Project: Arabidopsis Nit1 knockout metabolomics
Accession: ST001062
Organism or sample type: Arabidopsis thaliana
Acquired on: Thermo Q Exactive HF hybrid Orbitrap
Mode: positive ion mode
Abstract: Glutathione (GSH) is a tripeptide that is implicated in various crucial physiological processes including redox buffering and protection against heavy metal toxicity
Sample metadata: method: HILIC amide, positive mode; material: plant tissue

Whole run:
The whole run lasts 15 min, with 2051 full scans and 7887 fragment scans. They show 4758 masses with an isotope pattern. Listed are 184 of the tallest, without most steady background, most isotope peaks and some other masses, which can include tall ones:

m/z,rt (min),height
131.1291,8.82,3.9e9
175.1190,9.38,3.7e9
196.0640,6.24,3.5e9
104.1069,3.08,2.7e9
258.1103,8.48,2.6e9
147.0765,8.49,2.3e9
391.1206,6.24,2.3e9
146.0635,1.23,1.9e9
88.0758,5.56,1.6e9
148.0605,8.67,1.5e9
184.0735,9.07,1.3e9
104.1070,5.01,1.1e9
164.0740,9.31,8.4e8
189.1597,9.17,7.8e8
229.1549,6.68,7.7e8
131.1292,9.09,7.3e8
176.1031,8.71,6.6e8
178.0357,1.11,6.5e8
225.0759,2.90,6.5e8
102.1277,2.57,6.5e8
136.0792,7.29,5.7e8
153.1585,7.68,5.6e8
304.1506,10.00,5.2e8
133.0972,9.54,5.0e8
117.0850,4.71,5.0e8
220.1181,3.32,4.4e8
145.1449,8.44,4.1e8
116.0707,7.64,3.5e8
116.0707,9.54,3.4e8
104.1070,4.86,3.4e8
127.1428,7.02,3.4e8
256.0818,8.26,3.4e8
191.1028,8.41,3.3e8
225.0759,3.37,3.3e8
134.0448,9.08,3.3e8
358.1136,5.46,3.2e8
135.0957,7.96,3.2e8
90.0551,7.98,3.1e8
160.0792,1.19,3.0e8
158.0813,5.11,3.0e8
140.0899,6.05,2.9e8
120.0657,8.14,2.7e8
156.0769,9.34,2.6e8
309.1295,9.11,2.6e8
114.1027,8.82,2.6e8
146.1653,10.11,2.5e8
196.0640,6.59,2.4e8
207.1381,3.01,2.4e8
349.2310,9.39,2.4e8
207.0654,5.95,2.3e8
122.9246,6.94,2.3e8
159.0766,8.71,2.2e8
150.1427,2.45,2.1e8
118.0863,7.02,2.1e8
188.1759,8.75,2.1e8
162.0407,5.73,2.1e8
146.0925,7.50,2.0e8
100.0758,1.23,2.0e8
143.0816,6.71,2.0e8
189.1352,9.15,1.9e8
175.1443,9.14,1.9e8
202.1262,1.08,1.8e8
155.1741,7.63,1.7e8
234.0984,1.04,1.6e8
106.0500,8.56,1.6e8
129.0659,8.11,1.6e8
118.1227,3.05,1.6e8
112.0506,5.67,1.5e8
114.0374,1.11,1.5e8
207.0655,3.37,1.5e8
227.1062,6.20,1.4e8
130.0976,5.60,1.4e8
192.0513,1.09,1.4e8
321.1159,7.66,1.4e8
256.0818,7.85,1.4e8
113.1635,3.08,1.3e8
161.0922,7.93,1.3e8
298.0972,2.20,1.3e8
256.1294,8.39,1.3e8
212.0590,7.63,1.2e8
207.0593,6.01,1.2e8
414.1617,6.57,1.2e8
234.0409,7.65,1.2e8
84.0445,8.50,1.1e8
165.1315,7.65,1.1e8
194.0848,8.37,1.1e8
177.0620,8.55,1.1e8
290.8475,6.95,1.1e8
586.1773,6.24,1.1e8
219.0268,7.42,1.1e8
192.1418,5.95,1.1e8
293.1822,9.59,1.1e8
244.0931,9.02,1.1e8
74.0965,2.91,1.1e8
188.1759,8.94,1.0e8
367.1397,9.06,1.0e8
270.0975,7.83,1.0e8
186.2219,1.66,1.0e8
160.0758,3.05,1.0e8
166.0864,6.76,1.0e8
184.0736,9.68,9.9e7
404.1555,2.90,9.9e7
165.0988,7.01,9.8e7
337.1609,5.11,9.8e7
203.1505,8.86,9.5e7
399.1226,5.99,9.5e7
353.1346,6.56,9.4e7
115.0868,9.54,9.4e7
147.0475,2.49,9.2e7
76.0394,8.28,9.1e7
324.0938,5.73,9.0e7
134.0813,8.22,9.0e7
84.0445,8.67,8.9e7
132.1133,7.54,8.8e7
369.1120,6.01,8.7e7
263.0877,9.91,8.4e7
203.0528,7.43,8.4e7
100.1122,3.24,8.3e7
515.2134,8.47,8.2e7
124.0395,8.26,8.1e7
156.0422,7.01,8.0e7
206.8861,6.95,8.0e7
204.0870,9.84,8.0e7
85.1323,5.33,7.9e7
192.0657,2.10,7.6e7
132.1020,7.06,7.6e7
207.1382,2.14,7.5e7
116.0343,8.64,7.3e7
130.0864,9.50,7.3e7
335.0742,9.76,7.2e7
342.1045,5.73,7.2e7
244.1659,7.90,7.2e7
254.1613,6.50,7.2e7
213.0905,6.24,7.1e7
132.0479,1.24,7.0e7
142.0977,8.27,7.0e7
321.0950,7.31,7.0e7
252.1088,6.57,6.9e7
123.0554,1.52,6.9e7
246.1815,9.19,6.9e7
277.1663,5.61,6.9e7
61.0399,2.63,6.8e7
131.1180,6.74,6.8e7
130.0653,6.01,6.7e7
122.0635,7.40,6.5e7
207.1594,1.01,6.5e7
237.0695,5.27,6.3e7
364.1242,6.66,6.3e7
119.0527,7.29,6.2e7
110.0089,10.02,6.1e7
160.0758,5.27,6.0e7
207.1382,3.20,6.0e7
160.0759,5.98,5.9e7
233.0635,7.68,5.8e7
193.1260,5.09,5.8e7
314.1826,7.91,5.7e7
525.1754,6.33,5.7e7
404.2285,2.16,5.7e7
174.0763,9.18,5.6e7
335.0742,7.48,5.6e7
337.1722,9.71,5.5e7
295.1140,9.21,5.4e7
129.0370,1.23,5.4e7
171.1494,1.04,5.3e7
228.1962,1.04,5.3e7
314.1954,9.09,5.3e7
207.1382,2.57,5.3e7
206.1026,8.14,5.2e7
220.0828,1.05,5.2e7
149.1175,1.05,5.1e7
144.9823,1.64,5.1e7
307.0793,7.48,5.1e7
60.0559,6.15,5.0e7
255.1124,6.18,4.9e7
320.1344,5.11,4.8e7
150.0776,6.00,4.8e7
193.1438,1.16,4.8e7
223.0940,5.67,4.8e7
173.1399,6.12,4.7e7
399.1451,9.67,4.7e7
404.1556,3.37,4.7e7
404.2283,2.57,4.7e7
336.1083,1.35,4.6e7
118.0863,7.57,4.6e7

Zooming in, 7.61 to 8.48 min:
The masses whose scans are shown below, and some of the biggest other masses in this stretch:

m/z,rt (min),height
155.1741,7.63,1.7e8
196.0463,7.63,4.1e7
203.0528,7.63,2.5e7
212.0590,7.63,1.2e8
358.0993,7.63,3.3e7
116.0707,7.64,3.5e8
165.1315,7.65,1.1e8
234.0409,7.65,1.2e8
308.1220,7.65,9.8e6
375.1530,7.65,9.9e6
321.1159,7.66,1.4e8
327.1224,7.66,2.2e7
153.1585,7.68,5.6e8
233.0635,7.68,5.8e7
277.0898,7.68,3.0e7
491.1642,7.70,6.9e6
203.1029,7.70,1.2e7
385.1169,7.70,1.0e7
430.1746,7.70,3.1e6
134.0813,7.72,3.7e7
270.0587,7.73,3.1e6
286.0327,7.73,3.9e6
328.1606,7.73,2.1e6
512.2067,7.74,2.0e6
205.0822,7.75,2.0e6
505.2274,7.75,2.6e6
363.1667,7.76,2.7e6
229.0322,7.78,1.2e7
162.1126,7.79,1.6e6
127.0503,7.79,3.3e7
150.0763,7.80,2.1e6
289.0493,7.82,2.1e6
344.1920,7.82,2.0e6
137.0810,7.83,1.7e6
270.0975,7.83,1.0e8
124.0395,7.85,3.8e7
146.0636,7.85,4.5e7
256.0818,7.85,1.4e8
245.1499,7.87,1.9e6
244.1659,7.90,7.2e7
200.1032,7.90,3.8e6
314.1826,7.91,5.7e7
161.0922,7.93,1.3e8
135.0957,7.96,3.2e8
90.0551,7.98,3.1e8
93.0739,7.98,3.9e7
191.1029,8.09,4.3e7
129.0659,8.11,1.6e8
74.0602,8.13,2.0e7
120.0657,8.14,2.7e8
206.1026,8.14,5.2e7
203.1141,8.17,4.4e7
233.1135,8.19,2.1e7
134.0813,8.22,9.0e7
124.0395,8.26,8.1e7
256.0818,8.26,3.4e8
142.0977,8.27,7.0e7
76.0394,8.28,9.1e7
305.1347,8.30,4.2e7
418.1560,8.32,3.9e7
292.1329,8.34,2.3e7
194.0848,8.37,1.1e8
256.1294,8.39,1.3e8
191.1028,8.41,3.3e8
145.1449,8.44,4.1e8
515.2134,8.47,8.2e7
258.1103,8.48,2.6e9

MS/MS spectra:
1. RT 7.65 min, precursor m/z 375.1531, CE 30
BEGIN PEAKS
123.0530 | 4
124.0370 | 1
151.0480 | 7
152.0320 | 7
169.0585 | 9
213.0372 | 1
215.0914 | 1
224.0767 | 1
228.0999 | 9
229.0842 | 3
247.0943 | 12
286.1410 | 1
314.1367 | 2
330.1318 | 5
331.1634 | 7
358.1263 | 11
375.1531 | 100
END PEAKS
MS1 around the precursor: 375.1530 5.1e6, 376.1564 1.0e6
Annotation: Ion C17H24N2NaO6+, likely [M+Na]+ of C17H24N2O6; structure open. Likely class: Carboxylic acids and derivatives.
Peak assignments: m/z 375.1531 C17H24N2NaO6+ precursor | m/z 358.1263 C17H21NNaO6+ loss of NH3 | m/z 331.1634 C16H24N2NaO4+ loss of CO2 | m/z 330.1318 C16H21NNaO5+ loss of CH3NO | m/z 314.1367 C16H21NNaO4+ loss of CH3NO2 | m/z 286.1410 C15H21NNaO3+ loss of C2H3NO3 | m/z 247.0943 C12H16NaO4+ | m/z 229.0842 C12H14NaO3+ | m/z 228.0999 C12H15NNaO2+ | m/z 215.0914 C10H15O5+ | m/z 213.0372 C7H10NaO6+ | m/z 169.0585 C5H10N2NaO3+ | m/z 152.0320 C5H7NNaO3+ | m/z 151.0480 C5H8N2NaO2+ | m/z 124.0370 C4H7NNaO2+ | m/z 123.0530 C4H8N2NaO+

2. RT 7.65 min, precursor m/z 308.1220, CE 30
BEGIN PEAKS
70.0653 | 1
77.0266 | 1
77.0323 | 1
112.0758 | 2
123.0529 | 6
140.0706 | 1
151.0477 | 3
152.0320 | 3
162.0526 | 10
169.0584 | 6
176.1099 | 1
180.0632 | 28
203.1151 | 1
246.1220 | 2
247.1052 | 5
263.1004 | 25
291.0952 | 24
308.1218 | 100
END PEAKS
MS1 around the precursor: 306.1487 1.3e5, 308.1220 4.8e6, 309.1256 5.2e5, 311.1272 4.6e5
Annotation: Ion C12H19N3NaO5+, likely [M+Na]+ of C12H19N3O5; structure open. Likely class: Carboxylic acids and derivatives.
Peak assignments: m/z 308.1218 C12H19N3NaO5+ precursor | m/z 291.0952 C12H16N2NaO5+ loss of NH3 | m/z 263.1004 C11H16N2NaO4+ loss of CH3NO | m/z 247.1052 C11H16N2NaO3+ loss of CH3NO2 | m/z 246.1220 C11H17N3NaO2+ loss of CH2O3 | m/z 180.0632 C7H11NNaO3+ | m/z 169.0584 C5H10N2NaO3+ | m/z 162.0526 C7H9NNaO2+ | m/z 152.0320 C5H7NNaO3+ | m/z 151.0477 C5H8N2NaO2+ | m/z 123.0529 C4H8N2NaO+ | m/z 112.0758 C6H10NO+
Structure candidates for C12H19N3O5 [M+Na]+, most likely first: CC(=O)N1CCCC1C(=O)NC(CCC(N)=O)C(=O)O (in silico), p=20% | none of these, p=80%

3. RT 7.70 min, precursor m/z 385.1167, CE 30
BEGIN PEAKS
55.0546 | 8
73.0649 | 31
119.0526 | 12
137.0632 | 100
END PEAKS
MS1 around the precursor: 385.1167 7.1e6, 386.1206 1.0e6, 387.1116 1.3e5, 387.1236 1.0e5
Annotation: The ion is C14H25O10S+. This ion alone may not settle the call.
Peak assignments: m/z 137.0632 C5H13O2S+ | m/z 119.0526 C5H11OS+ | m/z 73.0649 C4H9O+ | m/z 55.0546 C4H7+

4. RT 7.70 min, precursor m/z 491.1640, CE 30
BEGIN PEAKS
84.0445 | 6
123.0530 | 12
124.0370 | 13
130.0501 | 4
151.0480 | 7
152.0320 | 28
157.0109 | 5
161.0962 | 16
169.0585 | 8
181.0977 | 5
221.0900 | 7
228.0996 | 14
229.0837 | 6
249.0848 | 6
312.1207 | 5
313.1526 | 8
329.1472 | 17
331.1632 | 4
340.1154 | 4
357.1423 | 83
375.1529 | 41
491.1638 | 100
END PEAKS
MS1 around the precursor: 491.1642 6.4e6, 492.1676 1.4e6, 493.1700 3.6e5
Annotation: Ion C21H28N2NaO10+, likely [M+Na]+ of C21H28N2O10; structure open. Likely class: Carboxylic acids and derivatives.
Peak assignments: m/z 491.1638 C21H28N2NaO10+ precursor | m/z 375.1529 C17H24N2NaO6+ | m/z 357.1423 C17H22N2NaO5+ | m/z 340.1154 C17H19NNaO5+ | m/z 331.1632 C16H24N2NaO4+ | m/z 329.1472 C16H22N2NaO4+ | m/z 313.1526 C16H22N2NaO3+ | m/z 312.1207 C16H19NNaO4+ | m/z 249.0848 C10H14N2NaO4+ | m/z 229.0837 C12H14NaO3+ | m/z 228.0996 C12H15NNaO2+ | m/z 221.0900 C9H14N2NaO3+ | m/z 181.0977 C9H13N2O2+ | m/z 169.0585 C5H10N2NaO3+ | m/z 161.0962 C11H13O+ | m/z 157.0109 C4H6NaO5+ | m/z 152.0320 C5H7NNaO3+ | m/z 151.0480 C5H8N2NaO2+ | m/z 130.0501 C5H8NO3+ | m/z 124.0370 C4H7NNaO2+ | m/z 123.0530 C4H8N2NaO+ | m/z 84.0445 C4H6NO+

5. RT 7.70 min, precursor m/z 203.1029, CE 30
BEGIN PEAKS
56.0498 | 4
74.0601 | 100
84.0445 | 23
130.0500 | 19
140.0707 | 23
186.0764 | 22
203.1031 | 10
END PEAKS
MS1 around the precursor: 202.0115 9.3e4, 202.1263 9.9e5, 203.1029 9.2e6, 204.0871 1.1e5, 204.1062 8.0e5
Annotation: Ion C8H15N2O4+, likely [M+H]+ of C8H14N2O4; structure open. Likely class: Carboxylic acids and derivatives.
Peak assignments: m/z 203.1031 C8H15N2O4+ precursor | m/z 186.0764 C8H12NO4+ loss of NH3 | m/z 140.0707 C7H10NO2+ loss of CH5NO2 | m/z 130.0500 C5H8NO3+ loss of C3H7NO | m/z 84.0445 C4H6NO+ | m/z 74.0601 C3H8NO+ | m/z 56.0498 C3H6N+
Structure candidates for C8H14N2O4 [M+H]+, most likely first: 2-amino-5-oxo-5-(2-oxopropylamino)pentanoic acid, CC(=O)CNC(=O)CCC(N)C(=O)O, p=32% | Coprine, NC(CCC(=O)NC1(O)CC1)C(=O)O, p=9% | none of these, p=59%

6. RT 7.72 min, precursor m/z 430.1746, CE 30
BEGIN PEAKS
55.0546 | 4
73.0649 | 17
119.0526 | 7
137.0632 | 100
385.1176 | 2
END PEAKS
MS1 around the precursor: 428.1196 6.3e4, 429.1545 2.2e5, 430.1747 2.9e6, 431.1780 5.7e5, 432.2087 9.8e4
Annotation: Level 4: C16H32NO10S+.
Peak assignments: m/z 137.0632 C5H13O2S+ | m/z 119.0526 C5H11OS+ | m/z 73.0649 C4H9O+ | m/z 55.0546 C4H7+

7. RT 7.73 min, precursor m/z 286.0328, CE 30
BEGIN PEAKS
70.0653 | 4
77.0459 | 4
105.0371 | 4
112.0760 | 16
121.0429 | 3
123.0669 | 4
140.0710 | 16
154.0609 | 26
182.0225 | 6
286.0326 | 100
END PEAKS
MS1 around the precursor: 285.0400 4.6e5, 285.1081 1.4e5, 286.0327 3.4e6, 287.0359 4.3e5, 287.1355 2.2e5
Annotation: Fragments with one fitting formula: 154.0609 C6H8N3O2+, 123.0669 C5H7N4+, 70.0653 C4H8N+. Often a marker: 70.0653 (proline immonium); isomers are possible. No formula scored well. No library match.

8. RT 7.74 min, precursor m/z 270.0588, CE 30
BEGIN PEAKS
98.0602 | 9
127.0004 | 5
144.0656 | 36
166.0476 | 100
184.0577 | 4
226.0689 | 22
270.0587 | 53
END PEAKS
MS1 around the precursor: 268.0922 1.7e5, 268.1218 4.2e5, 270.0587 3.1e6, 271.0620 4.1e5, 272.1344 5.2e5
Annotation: Ion C9H13NNaO7+, likely [M+Na]+ of C9H13NO7; structure open. Likely class: Carboxylic acids and derivatives.
Peak assignments: m/z 270.0587 C9H13NNaO7+ precursor | m/z 226.0689 C8H13NNaO5+ loss of CO2 | m/z 184.0577 C6H11NNaO4+ loss of C3H2O3 | m/z 166.0476 C6H9NNaO3+ | m/z 144.0656 C6H10NO3+ | m/z 127.0004 C3H4NaO4+ | m/z 98.0602 C5H8NO+
Structure candidates for C9H13NO7 [M+Na]+, most likely first: CC(=O)NC(CCOC(=O)CC(=O)O)C(=O)O (in silico), p=19% | none of these, p=81%

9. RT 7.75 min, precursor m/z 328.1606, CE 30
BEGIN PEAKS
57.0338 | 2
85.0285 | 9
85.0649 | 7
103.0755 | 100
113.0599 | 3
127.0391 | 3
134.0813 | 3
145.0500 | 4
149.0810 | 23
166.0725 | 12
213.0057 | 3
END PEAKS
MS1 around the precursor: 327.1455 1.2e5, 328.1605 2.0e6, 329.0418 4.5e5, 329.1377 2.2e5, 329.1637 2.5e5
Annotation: The ion is C12H26NO9+.
Peak assignments: m/z 149.0810 C6H13O4+ | m/z 103.0755 C5H11O2+ | m/z 85.0649 C5H9O+ | m/z 85.0285 C4H5O2+

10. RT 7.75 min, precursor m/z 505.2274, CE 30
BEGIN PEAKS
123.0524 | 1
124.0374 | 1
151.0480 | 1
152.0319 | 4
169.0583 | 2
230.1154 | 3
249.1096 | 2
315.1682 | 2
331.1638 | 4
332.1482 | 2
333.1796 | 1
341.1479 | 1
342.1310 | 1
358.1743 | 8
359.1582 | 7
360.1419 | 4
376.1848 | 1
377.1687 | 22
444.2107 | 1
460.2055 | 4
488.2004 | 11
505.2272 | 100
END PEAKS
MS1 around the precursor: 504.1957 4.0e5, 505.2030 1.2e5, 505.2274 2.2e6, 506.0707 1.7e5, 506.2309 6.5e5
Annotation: Losses from the precursor: NH3 to 488.2004, CH3NO to 460.2055. Formula candidates: C22H34N4NaO8+, score 0.76. If right, neutral C22H34N4O8, [M+Na]+. If C22H34N4NaO8+: fragments: 488.2004 C22H31N3NaO8+, 460.2055 C21H31N3NaO7+, 377.1687 C17H26N2NaO6+, 360.1419 C17H23NNaO6+, 359.1582 C17H24N2NaO5+, 358.1743 C17H25N3NaO4+, 341.1479 C17H22N2NaO4+, 331.1638 C16H24N2NaO4+, 315.1682 C16H24N2NaO3+, 249.1096 C12H18NaO4+, 230.1154 C12H17NNaO2+, 169.0583 C5H10N2NaO3+, 152.0319 C5H7NNaO3+, 151.0480 C5H8N2NaO2+, 124.0374 C4H7NNaO2+. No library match.

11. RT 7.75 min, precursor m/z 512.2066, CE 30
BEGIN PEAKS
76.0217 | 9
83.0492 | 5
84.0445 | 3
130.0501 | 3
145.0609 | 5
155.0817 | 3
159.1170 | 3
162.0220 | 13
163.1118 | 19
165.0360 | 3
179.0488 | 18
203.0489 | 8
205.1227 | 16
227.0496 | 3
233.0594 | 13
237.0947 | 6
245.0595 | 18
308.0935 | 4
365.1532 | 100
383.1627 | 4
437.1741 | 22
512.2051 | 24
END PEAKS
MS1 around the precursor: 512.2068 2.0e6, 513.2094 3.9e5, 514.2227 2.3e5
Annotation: Ion C23H34N3O8S+, likely [M+H]+ of C23H33N3O8S; structure open. Likely class: Carboxylic acids and derivatives.
Peak assignments: m/z 512.2051 C23H34N3O8S+ precursor | m/z 437.1741 C21H29N2O6S+ loss of C2H5NO2 | m/z 365.1532 C18H25N2O4S+ | m/z 237.0947 C13H17O2S+ | m/z 205.1227 C13H17O2+ | m/z 163.1118 C11H15O+ | m/z 162.0220 C5H8NO3S+ | m/z 145.0609 C5H9N2O3+ | m/z 83.0492 C5H7O+ | m/z 76.0217 C2H6NS+
Structure candidates for C23H33N3O8S [M+H]+, most likely first: CCCC(SCC(NC(=O)CCC(N)C(=O)O)C(=O)NCC(=O)O)C1(C)OC(=O)C2=C1CCC=C2, p=15% | CC(C)(C)c1ccc(C(CC(=O)O)SCC(NC(=O)CCC(N)C(=O)O)C(=O)NCC(=O)O)cc1 (in silico), p=5% | none of these, p=80%

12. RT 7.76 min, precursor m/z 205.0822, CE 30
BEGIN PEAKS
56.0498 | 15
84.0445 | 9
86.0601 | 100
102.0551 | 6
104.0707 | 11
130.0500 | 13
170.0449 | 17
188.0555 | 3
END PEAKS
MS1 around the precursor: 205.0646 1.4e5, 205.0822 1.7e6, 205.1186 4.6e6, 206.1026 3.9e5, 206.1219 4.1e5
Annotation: Ion C7H13N2O5+, likely [M+H]+ of C7H12N2O5; structure open. Likely class: Carboxylic acids and derivatives.
Peak assignments: m/z 170.0449 C7H8NO4+ loss of H2O + NH3 | m/z 130.0500 C5H8NO3+ loss of C2H5NO2 | m/z 104.0707 C4H10NO2+ | m/z 102.0551 C4H8NO2+ | m/z 86.0601 C4H8NO+ | m/z 84.0445 C4H6NO+ | m/z 56.0498 C3H6N+
Structure candidates for C7H12N2O5 [M+H]+, most likely first: glycyl-glutamate, NCC(=O)NC(CCC(=O)O)C(=O)O, p=10% | none of these, p=90%

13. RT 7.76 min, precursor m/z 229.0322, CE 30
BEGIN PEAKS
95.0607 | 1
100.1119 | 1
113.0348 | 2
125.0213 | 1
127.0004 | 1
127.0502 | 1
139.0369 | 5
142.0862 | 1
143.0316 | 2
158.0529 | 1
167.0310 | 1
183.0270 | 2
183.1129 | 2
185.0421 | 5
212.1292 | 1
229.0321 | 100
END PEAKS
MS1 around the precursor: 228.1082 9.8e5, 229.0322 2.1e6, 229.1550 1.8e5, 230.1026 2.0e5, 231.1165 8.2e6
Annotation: Ion C7H10NaO7+, likely [M+Na]+ of C7H10O7; structure open.
Peak assignments: m/z 229.0321 C7H10NaO7+ precursor | m/z 185.0421 C6H10NaO5+ loss of CO2 | m/z 183.0270 C6H8NaO5+ loss of CH2O2 | m/z 167.0310 C6H8NaO4+ loss of CH2O3 | m/z 143.0316 C4H8NaO4+ loss of C3H2O3 | m/z 139.0369 C5H8NaO3+ loss of C2H2O4 | m/z 127.0004 C3H4NaO4+ | m/z 125.0213 C4H6NaO3+

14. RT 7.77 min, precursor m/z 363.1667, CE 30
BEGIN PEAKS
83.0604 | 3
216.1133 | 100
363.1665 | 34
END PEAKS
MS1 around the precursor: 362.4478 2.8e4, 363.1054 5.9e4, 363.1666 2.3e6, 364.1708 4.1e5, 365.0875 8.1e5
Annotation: Ion C17H23N4O5+, likely [M+H]+ of C17H22N4O5; structure open. Likely class: Carboxylic acids and derivatives.
Peak assignments: m/z 363.1665 C17H23N4O5+ precursor | m/z 216.1133 C12H14N3O+

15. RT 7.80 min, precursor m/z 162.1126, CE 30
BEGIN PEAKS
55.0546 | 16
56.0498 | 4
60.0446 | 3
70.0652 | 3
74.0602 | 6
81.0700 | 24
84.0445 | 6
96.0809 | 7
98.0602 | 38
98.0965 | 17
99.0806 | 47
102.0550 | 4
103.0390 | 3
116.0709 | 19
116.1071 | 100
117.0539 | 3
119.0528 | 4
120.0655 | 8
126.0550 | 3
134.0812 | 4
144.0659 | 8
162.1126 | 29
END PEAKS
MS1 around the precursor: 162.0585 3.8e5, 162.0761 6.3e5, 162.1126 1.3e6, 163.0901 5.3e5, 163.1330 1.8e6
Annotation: The ion is C7H16NO3+. Likely class: Carboxylic acids and derivatives.
Peak assignments: m/z 162.1126 C7H16NO3+ precursor | m/z 120.0655 C4H10NO3+ loss of C3H6 | m/z 116.1071 C6H14NO+ loss of CH2O2 | m/z 116.0709 C5H10NO2+ loss of C2H6O | m/z 99.0806 C6H11O+ loss of CH5NO2 | m/z 98.0965 C6H12N+ loss of CH2O2 + H2O | m/z 98.0602 C5H8NO+ | m/z 96.0809 C6H10N+ | m/z 84.0445 C4H6NO+ | m/z 81.0700 C6H9+ | m/z 74.0602 C3H8NO+ loss of C4H8O2 | m/z 56.0498 C3H6N+ | m/z 55.0546 C4H7+

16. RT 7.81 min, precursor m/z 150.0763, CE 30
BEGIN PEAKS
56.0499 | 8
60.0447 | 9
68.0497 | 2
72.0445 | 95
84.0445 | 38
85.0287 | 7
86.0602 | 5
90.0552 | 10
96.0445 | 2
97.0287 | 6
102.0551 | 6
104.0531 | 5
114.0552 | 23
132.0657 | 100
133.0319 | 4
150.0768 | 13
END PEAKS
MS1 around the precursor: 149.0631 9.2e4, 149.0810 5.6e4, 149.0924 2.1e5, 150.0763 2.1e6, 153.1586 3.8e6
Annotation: Ion C5H12NO4+, likely [M+H]+ of C5H11NO4; structure open. Likely class: Organooxygen compounds.
Peak assignments: m/z 150.0768 C5H12NO4+ precursor | m/z 132.0657 C5H10NO3+ loss of H2O | m/z 114.0552 C5H8NO2+ loss of 2 H2O | m/z 102.0551 C4H8NO2+ loss of CH4O2 | m/z 97.0287 C5H5O2+ loss of 2 H2O + NH3 | m/z 90.0552 C3H8NO2+ loss of C2H4O2 | m/z 86.0602 C4H8NO+ loss of CH2O2 + H2O | m/z 85.0287 C4H5O2+ | m/z 84.0445 C4H6NO+ | m/z 72.0445 C3H6NO+ loss of C2H6O3 | m/z 60.0447 C2H6NO+ loss of C3H6O3 | m/z 56.0499 C3H6N+ loss of C2H6O4
Structure candidates for C5H11NO4 [M+H]+, most likely first: 3-amino-5-(hydroxymethyl)oxolane-2,4-diol, NC1C(O)OC(CO)C1O, p=16% | 4-amino-4-deoxy-arabinopyranose, NC1COC(O)C(O)C1O, p=10% | 3-amino-2,4,5-trihydroxypentanal, NC(C(O)C=O)C(O)CO, p=10% | 2-amino-3,4,5-trihydroxypentanal, NC(C=O)C(O)C(O)CO, p=6% | 5-iminopentane-1,2,3,4-tetrol, N=CC(O)C(O)C(O)CO, p=4% | none of these, p=54%

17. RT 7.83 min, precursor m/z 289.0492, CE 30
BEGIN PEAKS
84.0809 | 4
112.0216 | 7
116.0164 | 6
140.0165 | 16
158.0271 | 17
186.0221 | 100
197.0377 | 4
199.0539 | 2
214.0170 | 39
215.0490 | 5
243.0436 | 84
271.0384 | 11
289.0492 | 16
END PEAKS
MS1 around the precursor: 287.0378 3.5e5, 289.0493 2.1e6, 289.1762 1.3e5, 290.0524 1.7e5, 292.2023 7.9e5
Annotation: Ion C10H13N2O6S+, likely [M+H]+ of C10H12N2O6S; structure open. Likely class: Carboxylic acids and derivatives.
Peak assignments: m/z 289.0492 C10H13N2O6S+ precursor | m/z 271.0384 C10H11N2O5S+ loss of H2O | m/z 243.0436 C9H11N2O4S+ loss of CH2O2 | m/z 215.0490 C8H11N2O3S+ loss of C2H2O3 | m/z 214.0170 C8H8NO4S+ loss of C2H5NO2 | m/z 197.0377 C8H9N2O2S+ loss of C2H4O4 | m/z 186.0221 C7H8NO3S+ | m/z 158.0271 C6H8NO2S+ | m/z 140.0165 C6H6NOS+ | m/z 116.0164 C4H6NOS+ | m/z 112.0216 C5H6NS+ | m/z 84.0809 C5H10N+

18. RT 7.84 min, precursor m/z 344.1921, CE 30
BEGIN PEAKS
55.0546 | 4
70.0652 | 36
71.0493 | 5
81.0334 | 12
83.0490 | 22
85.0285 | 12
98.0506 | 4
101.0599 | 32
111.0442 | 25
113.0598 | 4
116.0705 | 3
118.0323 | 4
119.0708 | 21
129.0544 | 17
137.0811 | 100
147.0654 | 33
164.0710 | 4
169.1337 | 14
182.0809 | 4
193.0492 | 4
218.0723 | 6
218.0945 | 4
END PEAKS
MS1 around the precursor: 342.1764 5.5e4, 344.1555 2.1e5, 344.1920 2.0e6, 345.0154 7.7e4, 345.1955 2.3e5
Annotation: Level 4: C13H30NO9+.
Peak assignments: m/z 182.0809 C9H12NO3+ | m/z 164.0710 C9H10NO2+ | m/z 147.0654 C6H11O4+ | m/z 137.0811 C5H13O4+ | m/z 129.0544 C6H9O3+ | m/z 119.0708 C5H11O3+ | m/z 113.0598 C6H9O2+ | m/z 111.0442 C6H7O2+ | m/z 101.0599 C5H9O2+ | m/z 85.0285 C4H5O2+ | m/z 83.0490 C5H7O+ | m/z 81.0334 C5H5O+ | m/z 71.0493 C4H7O+ | m/z 55.0546 C4H7+

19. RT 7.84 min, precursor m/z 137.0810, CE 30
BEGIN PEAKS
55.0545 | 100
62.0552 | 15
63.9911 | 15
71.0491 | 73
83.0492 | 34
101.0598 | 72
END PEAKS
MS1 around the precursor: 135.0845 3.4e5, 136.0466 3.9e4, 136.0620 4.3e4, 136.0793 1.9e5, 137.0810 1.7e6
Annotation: Comes out with scan 18, whose fragments include this mass, so it may be a piece formed before the scan. From this scan alone: The ion is C5H13O4+. Likely class: Organooxygen compounds.
Peak assignments: m/z 101.0598 C5H9O2+ loss of 2 H2O | m/z 83.0492 C5H7O+ loss of 3 H2O | m/z 71.0491 C4H7O+ | m/z 55.0545 C4H7+

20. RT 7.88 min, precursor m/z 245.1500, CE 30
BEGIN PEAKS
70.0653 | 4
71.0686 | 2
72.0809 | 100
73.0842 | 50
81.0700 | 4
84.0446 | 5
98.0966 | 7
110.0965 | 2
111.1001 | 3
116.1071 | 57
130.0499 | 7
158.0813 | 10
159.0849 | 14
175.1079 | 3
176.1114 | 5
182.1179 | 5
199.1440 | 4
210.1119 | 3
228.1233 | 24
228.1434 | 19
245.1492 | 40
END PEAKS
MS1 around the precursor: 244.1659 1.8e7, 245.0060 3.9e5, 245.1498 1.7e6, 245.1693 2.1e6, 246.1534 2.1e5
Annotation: Ion C11H21N2O4+, likely [M+H]+ of C11H20N2O4; structure open. Likely class: Carboxylic acids and derivatives.
Peak assignments: m/z 245.1492 C11H21N2O4+ precursor | m/z 228.1233 C11H18NO4+ loss of NH3 | m/z 199.1440 C10H19N2O2+ loss of CH2O2 | m/z 182.1179 C10H16NO2+ loss of CH5NO2 | m/z 158.0813 C7H12NO3+ loss of C4H9NO | m/z 130.0499 C5H8NO3+ | m/z 116.1071 C6H14NO+ | m/z 98.0966 C6H12N+ | m/z 84.0446 C4H6NO+ | m/z 81.0700 C6H9+ | m/z 72.0809 C4H10N+ | m/z 70.0653 C4H8N+

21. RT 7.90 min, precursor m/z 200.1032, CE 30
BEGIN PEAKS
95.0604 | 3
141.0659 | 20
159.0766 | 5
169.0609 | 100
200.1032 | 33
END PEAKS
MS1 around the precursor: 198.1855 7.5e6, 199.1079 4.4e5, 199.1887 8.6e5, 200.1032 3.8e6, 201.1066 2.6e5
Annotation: The ion is C8H14N3O3+.
Peak assignments: m/z 200.1032 C8H14N3O3+ precursor | m/z 169.0609 C7H9N2O3+ loss of CH5N | m/z 159.0766 C6H11N2O3+ loss of C2H3N | m/z 141.0659 C6H9N2O2+ loss of C2H5NO

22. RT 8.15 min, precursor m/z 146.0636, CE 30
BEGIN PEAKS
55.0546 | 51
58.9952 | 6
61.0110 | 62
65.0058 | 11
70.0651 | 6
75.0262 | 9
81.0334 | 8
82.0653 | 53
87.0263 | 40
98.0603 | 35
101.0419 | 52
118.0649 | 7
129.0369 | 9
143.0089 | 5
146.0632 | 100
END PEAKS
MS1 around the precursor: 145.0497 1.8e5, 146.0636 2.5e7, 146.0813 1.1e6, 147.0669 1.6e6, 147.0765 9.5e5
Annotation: The ion is C6H12NOS+. Likely class: Sulfoxides.
Peak assignments: m/z 146.0632 C6H12NOS+ precursor | m/z 129.0369 C6H9OS+ loss of NH3 | m/z 101.0419 C5H9S+ loss of CH3NO | m/z 98.0603 C5H8NO+ loss of CH4S | m/z 87.0263 C4H7S+ loss of C2H5NO | m/z 82.0653 C5H8N+ loss of CH4OS | m/z 81.0334 C5H5O+ | m/z 75.0262 C3H7S+ loss of C3H5NO | m/z 70.0651 C4H8N+ loss of C2H4OS | m/z 65.0058 CH5OS+ loss of C5H7N | m/z 61.0110 C2H5S+ loss of C4H7NO | m/z 58.9952 C2H3S+ loss of C4H9NO | m/z 55.0546 C4H7+ loss of C2H5NOS

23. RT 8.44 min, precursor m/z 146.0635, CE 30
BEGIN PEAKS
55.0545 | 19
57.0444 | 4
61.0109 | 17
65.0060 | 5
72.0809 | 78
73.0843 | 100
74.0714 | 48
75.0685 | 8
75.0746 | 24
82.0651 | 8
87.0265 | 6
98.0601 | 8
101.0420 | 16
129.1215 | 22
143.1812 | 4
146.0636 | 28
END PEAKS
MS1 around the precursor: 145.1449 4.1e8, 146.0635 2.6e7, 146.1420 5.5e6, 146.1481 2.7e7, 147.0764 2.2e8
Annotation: The ion is C6H12NOS+. The spectrum may be mixed.

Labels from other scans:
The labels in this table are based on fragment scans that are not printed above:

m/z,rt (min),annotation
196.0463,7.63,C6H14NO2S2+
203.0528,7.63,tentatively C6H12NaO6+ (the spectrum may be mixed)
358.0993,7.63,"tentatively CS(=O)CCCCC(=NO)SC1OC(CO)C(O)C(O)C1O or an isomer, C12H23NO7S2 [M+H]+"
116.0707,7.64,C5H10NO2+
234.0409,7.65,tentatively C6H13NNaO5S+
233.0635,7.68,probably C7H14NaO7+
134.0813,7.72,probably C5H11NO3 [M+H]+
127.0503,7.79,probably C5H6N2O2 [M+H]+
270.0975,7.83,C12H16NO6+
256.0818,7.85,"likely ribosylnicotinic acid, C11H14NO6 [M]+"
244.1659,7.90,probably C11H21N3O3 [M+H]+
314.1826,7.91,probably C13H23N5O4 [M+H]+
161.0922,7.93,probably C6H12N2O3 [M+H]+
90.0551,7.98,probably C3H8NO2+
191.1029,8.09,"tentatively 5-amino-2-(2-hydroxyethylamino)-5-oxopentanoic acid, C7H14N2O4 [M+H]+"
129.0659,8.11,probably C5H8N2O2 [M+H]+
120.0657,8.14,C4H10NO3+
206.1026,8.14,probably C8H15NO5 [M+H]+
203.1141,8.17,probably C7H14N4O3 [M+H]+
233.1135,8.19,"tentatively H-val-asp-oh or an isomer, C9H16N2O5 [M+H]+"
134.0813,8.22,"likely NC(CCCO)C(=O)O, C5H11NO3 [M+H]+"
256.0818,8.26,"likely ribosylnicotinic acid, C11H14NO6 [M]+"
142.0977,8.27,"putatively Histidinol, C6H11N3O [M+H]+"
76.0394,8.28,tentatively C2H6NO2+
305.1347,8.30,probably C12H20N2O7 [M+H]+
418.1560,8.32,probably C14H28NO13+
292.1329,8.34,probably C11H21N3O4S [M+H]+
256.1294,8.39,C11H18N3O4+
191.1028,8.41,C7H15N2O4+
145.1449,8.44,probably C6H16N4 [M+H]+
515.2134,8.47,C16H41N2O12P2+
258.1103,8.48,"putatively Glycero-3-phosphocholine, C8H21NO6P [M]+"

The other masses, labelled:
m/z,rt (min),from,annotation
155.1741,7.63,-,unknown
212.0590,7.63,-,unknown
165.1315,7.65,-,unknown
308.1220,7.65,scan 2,probably C12H19N3O5 [M+Na]+
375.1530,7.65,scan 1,probably C17H24N2O6 [M+Na]+
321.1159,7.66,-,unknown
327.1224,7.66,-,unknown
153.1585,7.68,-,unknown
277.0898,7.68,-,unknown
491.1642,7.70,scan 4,probably C21H28N2O10 [M+Na]+
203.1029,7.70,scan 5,probably C8H14N2O4 [M+H]+
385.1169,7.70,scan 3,probably C14H25O10S+
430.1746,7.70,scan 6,C16H32NO10S+
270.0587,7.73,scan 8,probably C9H13NO7 [M+Na]+
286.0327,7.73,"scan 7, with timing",probably [M+K]+ of the molecule that gives 270.0587 (C9H13NO7)
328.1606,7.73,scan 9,C12H26NO9+
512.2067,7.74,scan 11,probably C23H33N3O8S [M+H]+
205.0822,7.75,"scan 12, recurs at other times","probably C7H12N2O5 [M+H]+ (perhaps background, or a peak's tail)"
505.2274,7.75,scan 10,unknown
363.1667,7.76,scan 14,probably C17H22N4O5 [M+H]+
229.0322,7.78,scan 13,probably C7H10O7 [M+Na]+
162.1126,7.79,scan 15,C7H16NO3+
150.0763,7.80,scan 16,probably C5H11NO4 [M+H]+
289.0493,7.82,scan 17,probably C10H12N2O6S [M+H]+
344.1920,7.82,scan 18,C13H30NO9+
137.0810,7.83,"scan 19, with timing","C5H13O4+, probably an in-source fragment of the molecule that gives 344.1920 (C13H30NO9+)"
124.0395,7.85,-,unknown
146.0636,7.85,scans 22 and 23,C6H12NOS+
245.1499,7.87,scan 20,probably C11H20N2O4 [M+H]+
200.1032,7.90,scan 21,C8H14N3O3+
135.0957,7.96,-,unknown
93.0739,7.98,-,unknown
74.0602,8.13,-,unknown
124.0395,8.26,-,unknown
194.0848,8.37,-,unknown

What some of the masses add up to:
- At 7.73 min, 2 masses probably come from one molecule, C9H13NO7: 270.0587 [M+Na]+ and 286.0327 [M+K]+.